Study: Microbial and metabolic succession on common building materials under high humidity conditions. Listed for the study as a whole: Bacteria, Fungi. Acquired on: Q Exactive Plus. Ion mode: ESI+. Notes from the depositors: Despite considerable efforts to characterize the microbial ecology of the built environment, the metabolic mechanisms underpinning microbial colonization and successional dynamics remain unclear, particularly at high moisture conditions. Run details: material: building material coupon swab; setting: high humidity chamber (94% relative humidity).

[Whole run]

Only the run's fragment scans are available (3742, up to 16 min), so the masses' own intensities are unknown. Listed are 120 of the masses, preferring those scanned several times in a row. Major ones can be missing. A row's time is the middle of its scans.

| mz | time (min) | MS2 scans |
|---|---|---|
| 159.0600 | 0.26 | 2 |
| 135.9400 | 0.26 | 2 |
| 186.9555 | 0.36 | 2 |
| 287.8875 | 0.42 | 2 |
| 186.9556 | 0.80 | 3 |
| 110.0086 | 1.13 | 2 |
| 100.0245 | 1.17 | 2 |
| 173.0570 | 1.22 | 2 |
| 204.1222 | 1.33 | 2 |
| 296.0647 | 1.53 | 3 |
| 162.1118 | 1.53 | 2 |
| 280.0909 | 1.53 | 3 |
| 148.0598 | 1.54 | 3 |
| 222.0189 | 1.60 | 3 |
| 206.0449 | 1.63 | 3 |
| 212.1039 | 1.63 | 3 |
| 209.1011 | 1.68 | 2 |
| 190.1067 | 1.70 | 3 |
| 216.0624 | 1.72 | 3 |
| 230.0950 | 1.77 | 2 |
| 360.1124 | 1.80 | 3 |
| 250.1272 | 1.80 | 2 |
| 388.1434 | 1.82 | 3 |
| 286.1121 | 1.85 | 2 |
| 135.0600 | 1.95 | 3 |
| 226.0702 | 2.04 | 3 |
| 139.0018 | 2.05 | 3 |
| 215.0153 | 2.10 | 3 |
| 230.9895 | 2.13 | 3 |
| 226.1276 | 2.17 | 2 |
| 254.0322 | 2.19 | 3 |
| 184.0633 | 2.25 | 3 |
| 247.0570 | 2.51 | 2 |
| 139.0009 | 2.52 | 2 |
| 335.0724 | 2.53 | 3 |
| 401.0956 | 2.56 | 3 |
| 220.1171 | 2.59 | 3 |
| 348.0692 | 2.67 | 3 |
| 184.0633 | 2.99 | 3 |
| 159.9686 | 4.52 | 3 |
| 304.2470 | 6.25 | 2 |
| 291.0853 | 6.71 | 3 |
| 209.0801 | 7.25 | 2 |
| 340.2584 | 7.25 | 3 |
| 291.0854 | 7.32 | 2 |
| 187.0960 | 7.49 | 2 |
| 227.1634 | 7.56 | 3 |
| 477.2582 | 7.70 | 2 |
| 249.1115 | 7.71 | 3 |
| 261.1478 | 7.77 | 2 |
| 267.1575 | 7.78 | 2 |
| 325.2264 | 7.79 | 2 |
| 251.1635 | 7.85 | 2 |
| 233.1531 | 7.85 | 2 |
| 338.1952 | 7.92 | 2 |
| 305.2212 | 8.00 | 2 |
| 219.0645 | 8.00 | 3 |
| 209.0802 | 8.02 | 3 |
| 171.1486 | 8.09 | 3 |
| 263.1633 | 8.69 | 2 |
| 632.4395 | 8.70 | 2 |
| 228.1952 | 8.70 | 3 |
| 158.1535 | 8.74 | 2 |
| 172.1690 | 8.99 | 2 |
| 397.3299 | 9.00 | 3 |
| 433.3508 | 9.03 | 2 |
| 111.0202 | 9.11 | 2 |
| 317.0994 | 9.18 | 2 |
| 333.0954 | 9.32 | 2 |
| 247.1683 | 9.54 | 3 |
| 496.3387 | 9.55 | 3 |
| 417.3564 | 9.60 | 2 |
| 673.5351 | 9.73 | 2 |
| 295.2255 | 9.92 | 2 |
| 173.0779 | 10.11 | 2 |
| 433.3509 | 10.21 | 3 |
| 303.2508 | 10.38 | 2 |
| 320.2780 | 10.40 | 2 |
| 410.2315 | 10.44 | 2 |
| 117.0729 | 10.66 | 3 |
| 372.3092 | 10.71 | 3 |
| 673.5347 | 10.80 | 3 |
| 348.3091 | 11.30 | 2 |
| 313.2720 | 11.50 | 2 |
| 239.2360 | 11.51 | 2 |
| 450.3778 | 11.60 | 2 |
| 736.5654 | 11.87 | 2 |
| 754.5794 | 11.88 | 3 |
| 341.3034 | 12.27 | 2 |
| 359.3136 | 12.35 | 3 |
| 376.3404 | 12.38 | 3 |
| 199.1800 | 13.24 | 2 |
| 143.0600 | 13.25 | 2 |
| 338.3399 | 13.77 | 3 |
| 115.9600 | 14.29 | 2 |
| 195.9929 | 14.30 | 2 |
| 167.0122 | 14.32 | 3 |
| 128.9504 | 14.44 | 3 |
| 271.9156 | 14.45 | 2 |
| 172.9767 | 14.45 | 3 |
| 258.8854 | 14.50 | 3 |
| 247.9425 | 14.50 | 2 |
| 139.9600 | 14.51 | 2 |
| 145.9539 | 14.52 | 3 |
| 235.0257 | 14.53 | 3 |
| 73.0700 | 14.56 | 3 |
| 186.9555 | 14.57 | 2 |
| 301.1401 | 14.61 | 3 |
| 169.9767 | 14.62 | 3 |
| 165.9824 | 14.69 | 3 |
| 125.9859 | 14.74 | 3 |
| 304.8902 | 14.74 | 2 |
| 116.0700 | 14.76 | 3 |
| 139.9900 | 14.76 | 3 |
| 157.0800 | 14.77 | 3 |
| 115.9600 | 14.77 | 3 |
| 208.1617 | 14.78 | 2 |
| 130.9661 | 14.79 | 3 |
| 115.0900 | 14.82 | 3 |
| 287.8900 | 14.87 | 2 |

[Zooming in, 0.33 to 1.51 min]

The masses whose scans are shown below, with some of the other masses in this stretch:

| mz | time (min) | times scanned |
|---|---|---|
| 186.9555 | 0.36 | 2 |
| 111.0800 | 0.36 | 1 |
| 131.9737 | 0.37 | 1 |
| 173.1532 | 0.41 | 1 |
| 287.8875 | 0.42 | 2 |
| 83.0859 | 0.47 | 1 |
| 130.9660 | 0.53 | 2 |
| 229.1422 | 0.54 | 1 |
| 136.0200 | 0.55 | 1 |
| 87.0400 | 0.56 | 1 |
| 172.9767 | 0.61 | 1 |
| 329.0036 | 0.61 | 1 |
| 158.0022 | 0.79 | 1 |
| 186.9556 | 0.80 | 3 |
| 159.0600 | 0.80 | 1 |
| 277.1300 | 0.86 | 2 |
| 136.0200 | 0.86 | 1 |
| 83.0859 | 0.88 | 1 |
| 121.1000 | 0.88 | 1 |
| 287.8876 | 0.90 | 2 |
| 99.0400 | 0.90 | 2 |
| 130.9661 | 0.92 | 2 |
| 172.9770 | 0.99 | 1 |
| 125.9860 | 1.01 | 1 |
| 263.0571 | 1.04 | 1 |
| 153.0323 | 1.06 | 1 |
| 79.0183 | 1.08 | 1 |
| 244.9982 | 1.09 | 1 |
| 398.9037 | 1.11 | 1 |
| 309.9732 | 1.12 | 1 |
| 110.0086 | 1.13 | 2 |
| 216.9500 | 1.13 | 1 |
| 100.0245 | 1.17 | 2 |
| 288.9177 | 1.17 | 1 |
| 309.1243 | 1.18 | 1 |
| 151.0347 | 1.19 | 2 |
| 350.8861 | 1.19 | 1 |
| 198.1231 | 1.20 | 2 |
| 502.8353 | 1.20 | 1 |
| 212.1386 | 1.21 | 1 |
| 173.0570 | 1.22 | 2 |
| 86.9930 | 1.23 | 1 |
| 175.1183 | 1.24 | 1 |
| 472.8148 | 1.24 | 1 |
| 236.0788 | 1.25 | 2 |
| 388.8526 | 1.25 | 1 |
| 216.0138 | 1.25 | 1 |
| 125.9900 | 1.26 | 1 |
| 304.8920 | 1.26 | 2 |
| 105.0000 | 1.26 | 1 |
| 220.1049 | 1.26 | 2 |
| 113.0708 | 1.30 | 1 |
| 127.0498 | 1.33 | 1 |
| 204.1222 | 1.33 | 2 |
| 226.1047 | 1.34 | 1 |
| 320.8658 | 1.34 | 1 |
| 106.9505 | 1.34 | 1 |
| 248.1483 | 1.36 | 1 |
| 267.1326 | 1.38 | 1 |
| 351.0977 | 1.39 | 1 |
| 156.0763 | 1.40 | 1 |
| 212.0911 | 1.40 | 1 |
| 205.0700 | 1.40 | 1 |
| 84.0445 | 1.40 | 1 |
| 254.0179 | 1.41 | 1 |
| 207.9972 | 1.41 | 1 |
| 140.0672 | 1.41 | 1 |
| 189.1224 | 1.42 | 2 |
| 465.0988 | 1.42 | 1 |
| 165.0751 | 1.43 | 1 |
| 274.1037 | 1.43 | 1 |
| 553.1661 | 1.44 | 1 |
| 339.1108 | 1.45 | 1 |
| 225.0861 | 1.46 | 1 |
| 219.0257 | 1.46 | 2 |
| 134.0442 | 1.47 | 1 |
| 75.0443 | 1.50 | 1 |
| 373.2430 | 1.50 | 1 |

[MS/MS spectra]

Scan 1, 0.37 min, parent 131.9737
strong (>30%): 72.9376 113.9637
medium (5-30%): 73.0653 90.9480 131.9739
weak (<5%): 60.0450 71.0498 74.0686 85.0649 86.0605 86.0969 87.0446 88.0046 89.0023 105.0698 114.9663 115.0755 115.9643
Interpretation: Reads as inorganic or metal-containing ion. Estimated probability 0.80.

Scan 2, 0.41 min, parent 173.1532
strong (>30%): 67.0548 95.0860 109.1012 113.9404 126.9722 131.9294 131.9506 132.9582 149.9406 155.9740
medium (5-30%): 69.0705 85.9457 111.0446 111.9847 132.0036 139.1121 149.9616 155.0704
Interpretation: Likely formula C10H20O2 ([M+H]+, ion C10H21O2+). Some main peaks are unassigned, so the spectrum may be mixed.

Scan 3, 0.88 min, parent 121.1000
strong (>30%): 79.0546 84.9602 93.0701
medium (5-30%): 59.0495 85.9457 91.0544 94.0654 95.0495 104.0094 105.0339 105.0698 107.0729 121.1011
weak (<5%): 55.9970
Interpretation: Ion formula C9H13+; adduct and structure open. Possibly formed in the source.

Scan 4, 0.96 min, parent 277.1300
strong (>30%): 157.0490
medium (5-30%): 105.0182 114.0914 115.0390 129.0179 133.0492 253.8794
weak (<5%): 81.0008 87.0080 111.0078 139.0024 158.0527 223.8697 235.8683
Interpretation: By mass alone: 115.0390 C5H7O3+, 114.0914 C6H12NO+, 105.0182 C3H5O4+.

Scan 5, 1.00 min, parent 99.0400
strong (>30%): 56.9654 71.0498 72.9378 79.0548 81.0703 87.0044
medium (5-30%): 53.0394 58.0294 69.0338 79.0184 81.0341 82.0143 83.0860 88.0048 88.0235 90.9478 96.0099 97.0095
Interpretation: No annotation.

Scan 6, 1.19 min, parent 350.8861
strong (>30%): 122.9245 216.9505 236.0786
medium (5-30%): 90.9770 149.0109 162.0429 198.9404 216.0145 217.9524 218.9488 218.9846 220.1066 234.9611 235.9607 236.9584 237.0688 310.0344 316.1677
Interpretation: Reads as inorganic or metal-containing ion. Estimated probability 0.65.

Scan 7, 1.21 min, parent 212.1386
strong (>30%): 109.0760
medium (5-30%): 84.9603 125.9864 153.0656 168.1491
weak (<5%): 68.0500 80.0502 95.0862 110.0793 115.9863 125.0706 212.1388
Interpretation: Ion formula C10H18N3O2+; adduct and structure open. Estimated probability 1.00. Class: Carboxylic acids and derivatives.
Peak formulas, by exact mass: m/z 212.1388 C10H18N3O2+ precursor; m/z 168.1491 C9H18N3+ (CO2 lost); m/z 153.0656 C7H9N2O2+ (C3H9N lost); m/z 109.0760 C6H9N2+ (C4H9NO2 lost)
Ranked candidates: Cn1cncc1CC(C(=O)O)[N+](C)(C)C as [M]+ (in silico) (14%); CCCNC(Cc1cncn1C)C(=O)O as [M+H]+ (8%); none of these (78%)

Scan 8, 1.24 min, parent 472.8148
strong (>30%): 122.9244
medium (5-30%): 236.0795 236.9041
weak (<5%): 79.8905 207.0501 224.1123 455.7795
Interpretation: Reads as inorganic or metal-containing ion. Estimated probability 0.80.

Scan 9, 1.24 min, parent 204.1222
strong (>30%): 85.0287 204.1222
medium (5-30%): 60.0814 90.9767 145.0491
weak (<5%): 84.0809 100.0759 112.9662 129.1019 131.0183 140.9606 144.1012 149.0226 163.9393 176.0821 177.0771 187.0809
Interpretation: Ion formula C9H18NO4+; adduct and structure open. Estimated probability 1.00. Class: Carboxylic acids and derivatives.
Peak formulas, by exact mass: m/z 204.1222 C9H18NO4+ precursor; m/z 145.0491 C6H9O4+ (C3H9N lost); m/z 144.1012 C7H14NO2+ (C2H4O2 lost); m/z 85.0287 C4H5O2+ (C5H13NO2 lost); m/z 84.0809 C5H10N+ (C4H8O4 lost); m/z 60.0814 C3H10N+ (C6H8O4 lost)

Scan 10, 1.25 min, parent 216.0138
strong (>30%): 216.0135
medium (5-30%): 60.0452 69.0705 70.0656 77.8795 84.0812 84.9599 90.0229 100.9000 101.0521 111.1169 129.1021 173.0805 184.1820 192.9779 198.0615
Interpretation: By mass alone: 60.0452 C2H6NO+.

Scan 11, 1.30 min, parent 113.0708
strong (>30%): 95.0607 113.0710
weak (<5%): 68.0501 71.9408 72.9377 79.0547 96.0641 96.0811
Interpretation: Likely formula C5H8N2O ([M+H]+, ion C5H9N2O+). Estimated probability 0.97. Class: Azoles.
Peak formulas, by exact mass: m/z 113.0710 C5H9N2O+ precursor; m/z 95.0607 C5H7N2+ (H2O lost)
Ranked candidates for C5H8N2O [M+H]+: OCCc1c[nH]cn1 (25%); none of these (75%)

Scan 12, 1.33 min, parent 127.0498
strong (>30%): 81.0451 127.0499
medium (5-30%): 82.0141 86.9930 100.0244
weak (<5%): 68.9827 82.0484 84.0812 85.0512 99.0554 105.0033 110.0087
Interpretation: Likely formula C5H6N2O2 ([M+H]+, ion C5H7N2O2+). Estimated probability 0.93. Class: Azoles. This scan alone may not settle the call.
Peak formulas, by exact mass: m/z 127.0499 C5H7N2O2+ precursor; m/z 81.0451 C4H5N2+ (CH2O2 lost)
Ranked candidates for C5H6N2O2 [M+H]+: 4-imidazoleacetic acid, O=C(O)Cc1cnc[nH]1 (46%); none of these (54%)

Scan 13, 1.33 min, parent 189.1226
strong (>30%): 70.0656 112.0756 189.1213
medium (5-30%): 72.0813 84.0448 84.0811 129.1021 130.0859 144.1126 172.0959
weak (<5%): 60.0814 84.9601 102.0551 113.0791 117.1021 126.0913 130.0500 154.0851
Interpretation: Likely formula C8H16N2O3 ([M+H]+, ion C8H17N2O3+). Estimated probability 0.93.
Peak formulas, by exact mass: m/z 189.1213 C8H17N2O3+ precursor; m/z 172.0959 C8H14NO3+ (NH3 lost); m/z 130.0859 C6H12NO2+ (C2H5NO lost); m/z 129.1021 C6H13N2O+ (C2H4O2 lost); m/z 112.0756 C6H10NO+ (C2H7NO2 lost); m/z 84.0811 C5H10N+ (C3H7NO3 lost); m/z 84.0448 C4H6NO+ (C4H11NO2 lost); m/z 72.0813 C4H10N+ (C4H7NO3 lost); m/z 70.0656 C4H8N+ (C4H9NO3 lost); m/z 60.0814 C3H10N+ (C5H7NO3 lost)
Ranked candidates for C8H16N2O3 [M+H]+: CC(=O)NCCCC(N)CC(=O)O (30%); N-alpha-acetyllysine, CC(=O)NC(CCCCN)C(=O)O (11%); none of these (59%)

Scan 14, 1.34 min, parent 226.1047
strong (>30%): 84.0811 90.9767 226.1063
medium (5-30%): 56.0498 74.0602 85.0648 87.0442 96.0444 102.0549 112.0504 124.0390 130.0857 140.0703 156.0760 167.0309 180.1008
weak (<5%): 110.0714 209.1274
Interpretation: Ion formula C9H17NNaO4+; adduct and structure open. This ion alone may not settle the call. Estimated probability 0.91.
Peak formulas, by exact mass: m/z 226.1063 C9H17NNaO4+ precursor; m/z 167.0309 C6H8NaO4+ (C3H9N lost); m/z 140.0703 C7H10NO2+; m/z 130.0857 C6H12NO2+ (C3H5NaO2 lost); m/z 124.0390 C6H6NO2+; m/z 102.0549 C4H8NO2+ (C5H9NaO2 lost); m/z 96.0444 C5H6NO+; m/z 87.0442 C4H7O2+ (C5H10NNaO2 lost); m/z 85.0648 C5H9O+ (C4H8NNaO3 lost); m/z 84.0811 C5H10N+ (C4H7NaO4 lost); m/z 74.0602 C3H8NO+ (C6H9NaO3 lost); m/z 56.0498 C3H6N+ (C6H11NaO4 lost)

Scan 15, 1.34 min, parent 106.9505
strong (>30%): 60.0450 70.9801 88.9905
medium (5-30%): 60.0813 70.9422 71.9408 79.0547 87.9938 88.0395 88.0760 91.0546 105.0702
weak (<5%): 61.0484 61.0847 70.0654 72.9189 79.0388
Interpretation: No confident match or formula.

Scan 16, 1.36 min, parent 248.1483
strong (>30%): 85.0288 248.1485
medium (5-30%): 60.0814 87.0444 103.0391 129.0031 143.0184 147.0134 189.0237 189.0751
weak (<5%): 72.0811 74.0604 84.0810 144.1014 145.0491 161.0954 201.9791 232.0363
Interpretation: Lipid: CAR 4:0;O (C11H21NO5, [M+H]+). The places of the oxygens and of any double bond are not determined.
Peak formulas, by exact mass: m/z 248.1485 C11H22NO5+ precursor; m/z 189.0751 C8H13O5+ (C3H9N lost); m/z 145.0491 C6H9O4+ (C5H13NO lost); m/z 103.0391 C4H7O3+ (C7H15NO2 lost); m/z 87.0444 C4H7O2+ (C7H15NO3 lost); m/z 85.0288 C4H5O2+ (C7H17NO3 lost); m/z 72.0811 C4H10N+ (C7H12O5 lost); m/z 60.0814 C3H10N+ (C8H12O5 lost)

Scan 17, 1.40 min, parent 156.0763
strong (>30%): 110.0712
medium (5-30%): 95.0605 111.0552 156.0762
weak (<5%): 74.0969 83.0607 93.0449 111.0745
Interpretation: Ion formula C6H10N3O2+; adduct and structure open. Estimated probability 1.00. Class: Carboxylic acids and derivatives.
Peak formulas, by exact mass: m/z 156.0762 C6H10N3O2+ precursor; m/z 111.0552 C5H7N2O+ (CH3NO lost); m/z 110.0712 C5H8N3+ (CH2O2 lost); m/z 95.0605 C5H7N2+ (CH3NO2 lost)

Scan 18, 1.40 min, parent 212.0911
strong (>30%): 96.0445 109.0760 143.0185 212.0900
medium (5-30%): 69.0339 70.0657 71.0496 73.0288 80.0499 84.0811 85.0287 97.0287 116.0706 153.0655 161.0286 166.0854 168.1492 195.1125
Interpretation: Mass differences fit C5H8O4 to 80.0499. By mass alone: 116.0706 C5H10NO2+, 109.0760 C6H9N2+, 97.0287 C5H5O2+, 96.0445 C5H6NO+, 85.0287 C4H5O2+, 84.0811 C5H10N+, 80.0499 C5H6N+, 73.0288 C3H5O2+, 71.0496 C4H7O+, 70.0657 C4H8N+, 69.0339 C4H5O+. Possible markers: 70.0657 (proline immonium).

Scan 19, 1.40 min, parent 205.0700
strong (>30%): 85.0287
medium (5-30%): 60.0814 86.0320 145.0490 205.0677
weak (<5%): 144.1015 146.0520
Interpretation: Ion formula probably C8H13O6+. Estimated probability 0.56.
Peak formulas, by exact mass: m/z 145.0490 C6H9O4+ (C2H4O2 lost); m/z 85.0287 C4H5O2+ (C4H8O4 lost)

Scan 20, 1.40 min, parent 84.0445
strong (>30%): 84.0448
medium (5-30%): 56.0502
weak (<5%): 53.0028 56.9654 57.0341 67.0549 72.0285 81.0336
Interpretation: Ion formula C4H6NO+; adduct and structure open. Possibly formed in the source. Estimated probability 0.99.
Peak formulas, by exact mass: m/z 84.0448 C4H6NO+ precursor; m/z 56.0502 C3H6N+ (CO lost)

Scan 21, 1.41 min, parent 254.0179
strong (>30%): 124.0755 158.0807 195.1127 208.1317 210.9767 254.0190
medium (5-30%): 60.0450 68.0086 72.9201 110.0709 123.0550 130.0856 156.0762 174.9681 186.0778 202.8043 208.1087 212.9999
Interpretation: Ion formula probably C5H14KNO6P+. This ion alone may not settle the call.

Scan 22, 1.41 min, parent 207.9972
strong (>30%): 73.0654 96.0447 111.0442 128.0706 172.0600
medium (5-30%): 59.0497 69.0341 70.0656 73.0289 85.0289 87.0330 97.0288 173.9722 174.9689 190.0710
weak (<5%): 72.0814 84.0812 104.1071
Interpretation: No annotation.

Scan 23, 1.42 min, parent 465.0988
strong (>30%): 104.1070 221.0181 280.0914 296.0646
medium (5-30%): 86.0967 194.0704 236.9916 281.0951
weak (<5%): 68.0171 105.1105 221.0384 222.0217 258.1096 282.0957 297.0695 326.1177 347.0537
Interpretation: By mass alone: 104.1070 C5H14NO+, 86.0967 C5H12N+. Possible markers: 104.1070 (choline).

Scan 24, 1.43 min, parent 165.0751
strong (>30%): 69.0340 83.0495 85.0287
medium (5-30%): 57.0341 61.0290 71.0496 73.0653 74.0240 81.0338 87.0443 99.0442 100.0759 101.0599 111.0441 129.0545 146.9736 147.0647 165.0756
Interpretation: Likely formula C6H12O5 ([M+H]+, ion C6H13O5+). Estimated probability 0.95.
Peak formulas, by exact mass: m/z 165.0756 C6H13O5+ precursor; m/z 147.0647 C6H11O4+ (H2O lost); m/z 129.0545 C6H9O3+ (2 H2O lost); m/z 111.0441 C6H7O2+ (3 H2O lost); m/z 101.0599 C5H9O2+ (CH2O2 + H2O lost); m/z 99.0442 C5H7O2+; m/z 87.0443 C4H7O2+ (C2H6O3 lost); m/z 85.0287 C4H5O2+; m/z 83.0495 C5H7O+; m/z 81.0338 C5H5O+; m/z 73.0653 C4H9O+ (C2H4O4 lost); m/z 71.0496 C4H7O+ (C2H6O4 lost); m/z 69.0340 C4H5O+; m/z 61.0290 C2H5O2+ (C4H8O3 lost); m/z 57.0341 C3H5O+ (C3H8O4 lost)
Ranked candidates for C6H12O5 [M+H]+: 2-[(1R)-1,2-dihydroxyethyl]oxolane-3,4-diol, OCC(O)C1OCC(O)C1O (12%); 1,5-anhydro-glucitol, OCC1OCC(O)C(O)C1O (6%); 6-(hydroxymethyl)oxane-2,3,5-triol, OCC1OC(O)C(O)CC1O (4%); Arabino-2-deoxyhexose, OCC1OC(O)CC(O)C1O (3%); none of these (75%)

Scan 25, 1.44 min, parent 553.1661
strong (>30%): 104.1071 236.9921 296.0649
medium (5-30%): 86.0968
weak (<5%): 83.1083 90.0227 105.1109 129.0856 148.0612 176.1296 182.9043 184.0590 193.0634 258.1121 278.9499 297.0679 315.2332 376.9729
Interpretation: By mass alone: 104.1071 C5H14NO+, 86.0968 C5H12N+. Possible markers: 104.1071 (choline).

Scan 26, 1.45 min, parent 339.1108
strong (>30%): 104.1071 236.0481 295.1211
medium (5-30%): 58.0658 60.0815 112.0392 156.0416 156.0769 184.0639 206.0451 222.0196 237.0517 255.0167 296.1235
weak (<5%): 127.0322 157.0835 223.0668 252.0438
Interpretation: Ion formula probably C14H19N4O4S+. Estimated probability 0.57.
Peak formulas, by exact mass: m/z 295.1211 C13H19N4O2S+ (CO2 lost); m/z 255.0167 C8H7N4O4S+ (C6H12 lost); m/z 236.0481 C10H10N3O2S+ (C4H9NO2 lost); m/z 222.0196 C8H6N4O2S+•; m/z 206.0451 C10H8NO4+ (C4H11N3S lost); m/z 184.0639 C5H14NO4S+ (C9H5N3 lost); m/z 156.0769 C6H10N3O2+ (C8H9NO2S lost); m/z 156.0416 C7H8O4+•; m/z 112.0392 C5H6NO2+; m/z 104.1071 C5H14NO+; m/z 60.0815 C3H10N+; m/z 58.0658 C3H8N+

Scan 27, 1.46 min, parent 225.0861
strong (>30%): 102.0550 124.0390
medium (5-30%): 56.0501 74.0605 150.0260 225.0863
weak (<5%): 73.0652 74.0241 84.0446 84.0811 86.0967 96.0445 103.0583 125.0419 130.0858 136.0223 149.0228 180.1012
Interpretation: Ion formula C10H13N2O4+; adduct and structure open. Estimated probability 1.00. Class: Carboxylic acids and derivatives.
Peak formulas, by exact mass: m/z 225.0863 C10H13N2O4+ precursor; m/z 124.0390 C6H6NO2+ (C4H7NO2 lost); m/z 102.0550 C4H8NO2+ (C6H5NO2 lost); m/z 74.0605 C3H8NO+ (C7H5NO3 lost); m/z 74.0241 C2H4NO2+ (C8H9NO2 lost); m/z 56.0501 C3H6N+ (C7H7NO4 lost)

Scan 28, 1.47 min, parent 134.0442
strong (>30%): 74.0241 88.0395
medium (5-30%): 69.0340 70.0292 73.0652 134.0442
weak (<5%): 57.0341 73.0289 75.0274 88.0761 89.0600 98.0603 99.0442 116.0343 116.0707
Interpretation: Likely Aspartic acid, NC(CC(=O)O)C(=O)O (C4H7NO4, [M+H]+). Estimated probability 0.81. Class: Carboxylic acids and derivatives.
Peak formulas, by exact mass: m/z 134.0442 C4H8NO4+ precursor; m/z 116.0343 C4H6NO3+ (H2O lost); m/z 88.0395 C3H6NO2+ (CH2O2 lost); m/z 74.0241 C2H4NO2+ (C2H4O2 lost); m/z 70.0292 C3H4NO+ (CH2O2 + H2O lost)
Ranked candidates for C4H7NO4 [M+H]+: Aspartic acid, NC(CC(=O)O)C(=O)O (81%); none of these (19%)

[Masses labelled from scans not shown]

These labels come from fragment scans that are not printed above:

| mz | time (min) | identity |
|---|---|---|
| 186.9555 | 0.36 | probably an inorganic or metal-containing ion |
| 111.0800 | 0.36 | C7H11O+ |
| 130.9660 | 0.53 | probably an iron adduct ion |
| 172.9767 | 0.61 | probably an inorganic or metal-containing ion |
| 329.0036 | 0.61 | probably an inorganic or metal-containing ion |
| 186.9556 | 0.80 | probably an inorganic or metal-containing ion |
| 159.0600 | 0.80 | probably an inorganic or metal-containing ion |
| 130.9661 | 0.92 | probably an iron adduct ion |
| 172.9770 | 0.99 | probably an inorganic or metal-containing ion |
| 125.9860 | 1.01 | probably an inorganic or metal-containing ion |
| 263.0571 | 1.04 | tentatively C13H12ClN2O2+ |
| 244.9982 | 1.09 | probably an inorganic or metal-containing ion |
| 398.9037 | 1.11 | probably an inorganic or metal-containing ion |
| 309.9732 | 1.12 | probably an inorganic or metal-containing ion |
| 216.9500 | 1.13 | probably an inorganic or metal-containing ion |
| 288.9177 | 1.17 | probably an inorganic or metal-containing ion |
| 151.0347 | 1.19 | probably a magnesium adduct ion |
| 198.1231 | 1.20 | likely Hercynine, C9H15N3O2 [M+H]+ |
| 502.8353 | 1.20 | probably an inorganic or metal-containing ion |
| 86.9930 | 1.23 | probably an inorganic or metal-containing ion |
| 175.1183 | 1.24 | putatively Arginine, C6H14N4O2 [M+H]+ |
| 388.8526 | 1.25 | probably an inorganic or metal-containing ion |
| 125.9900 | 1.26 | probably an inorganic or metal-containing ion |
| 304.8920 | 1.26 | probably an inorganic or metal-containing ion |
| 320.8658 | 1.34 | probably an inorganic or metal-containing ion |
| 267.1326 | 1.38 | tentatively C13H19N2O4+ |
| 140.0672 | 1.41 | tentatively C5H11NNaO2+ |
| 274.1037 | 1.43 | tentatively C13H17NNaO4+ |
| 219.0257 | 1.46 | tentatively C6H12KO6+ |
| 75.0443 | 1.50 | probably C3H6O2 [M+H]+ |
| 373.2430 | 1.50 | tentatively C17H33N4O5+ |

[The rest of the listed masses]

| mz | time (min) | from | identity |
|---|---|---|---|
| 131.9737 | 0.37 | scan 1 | probably an inorganic or metal-containing ion |
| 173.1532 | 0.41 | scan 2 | probably C10H20O2 [M+H]+ (the spectrum may be mixed) |
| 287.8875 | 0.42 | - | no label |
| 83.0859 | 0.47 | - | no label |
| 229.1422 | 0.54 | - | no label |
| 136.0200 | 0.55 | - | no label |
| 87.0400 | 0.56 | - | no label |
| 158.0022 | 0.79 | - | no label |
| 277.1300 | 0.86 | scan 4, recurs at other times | no label (perhaps background, or a peak's tail) |
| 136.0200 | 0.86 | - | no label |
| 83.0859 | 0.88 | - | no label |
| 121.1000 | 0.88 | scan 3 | probably C9H13+ |
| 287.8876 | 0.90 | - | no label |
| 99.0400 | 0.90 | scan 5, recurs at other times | no label (perhaps background, or a peak's tail) |
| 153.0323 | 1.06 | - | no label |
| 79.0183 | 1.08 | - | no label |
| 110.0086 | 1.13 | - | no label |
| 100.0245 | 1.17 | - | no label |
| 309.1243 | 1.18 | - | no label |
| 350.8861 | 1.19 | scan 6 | probably an inorganic or metal-containing ion |
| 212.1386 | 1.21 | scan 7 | C10H18N3O2+ |
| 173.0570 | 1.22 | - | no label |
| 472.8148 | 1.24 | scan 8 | probably an inorganic or metal-containing ion |
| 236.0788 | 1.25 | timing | probably [M+K]+ of the molecule that gives 198.1231 (likely Hercynine) |
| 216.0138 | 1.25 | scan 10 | no label |
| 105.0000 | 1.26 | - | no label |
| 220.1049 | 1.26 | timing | probably [M+Na]+ of the molecule that gives 198.1231 (likely Hercynine) |
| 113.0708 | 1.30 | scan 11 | probably C5H8N2O [M+H]+ |
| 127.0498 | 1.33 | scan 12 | probably C5H6N2O2 [M+H]+ |
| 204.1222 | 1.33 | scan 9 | C9H18NO4+ |
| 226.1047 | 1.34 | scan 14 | probably C9H17NNaO4+ |
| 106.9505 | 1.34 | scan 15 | no label |
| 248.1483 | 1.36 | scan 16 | CAR 4:0;O, C11H21NO5 [M+H]+ |
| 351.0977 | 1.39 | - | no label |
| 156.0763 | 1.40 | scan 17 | C6H10N3O2+ |
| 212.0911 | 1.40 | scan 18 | no label |
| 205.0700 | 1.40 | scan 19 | tentatively C8H13O6+ |
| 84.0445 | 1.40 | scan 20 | C4H6NO+ |
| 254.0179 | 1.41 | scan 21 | tentatively C5H14KNO6P+ |
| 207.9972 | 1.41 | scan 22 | no label |
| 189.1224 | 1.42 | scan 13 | probably C8H16N2O3 [M+H]+ |
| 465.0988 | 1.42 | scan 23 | no label |
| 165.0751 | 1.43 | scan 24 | probably C6H12O5 [M+H]+ |
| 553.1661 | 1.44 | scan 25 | no label |
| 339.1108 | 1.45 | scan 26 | tentatively C14H19N4O4S+ |
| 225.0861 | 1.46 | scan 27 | C10H13N2O4+ |
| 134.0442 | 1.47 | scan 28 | likely Aspartic acid, C4H7NO4 [M+H]+ |

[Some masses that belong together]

- At 1.20 min, 3 masses probably come from one molecule, likely Hercynine (C9H15N3O2): 198.1231 [M+H]+, 220.1049 [M+Na]+ and 236.0788 [M+K]+.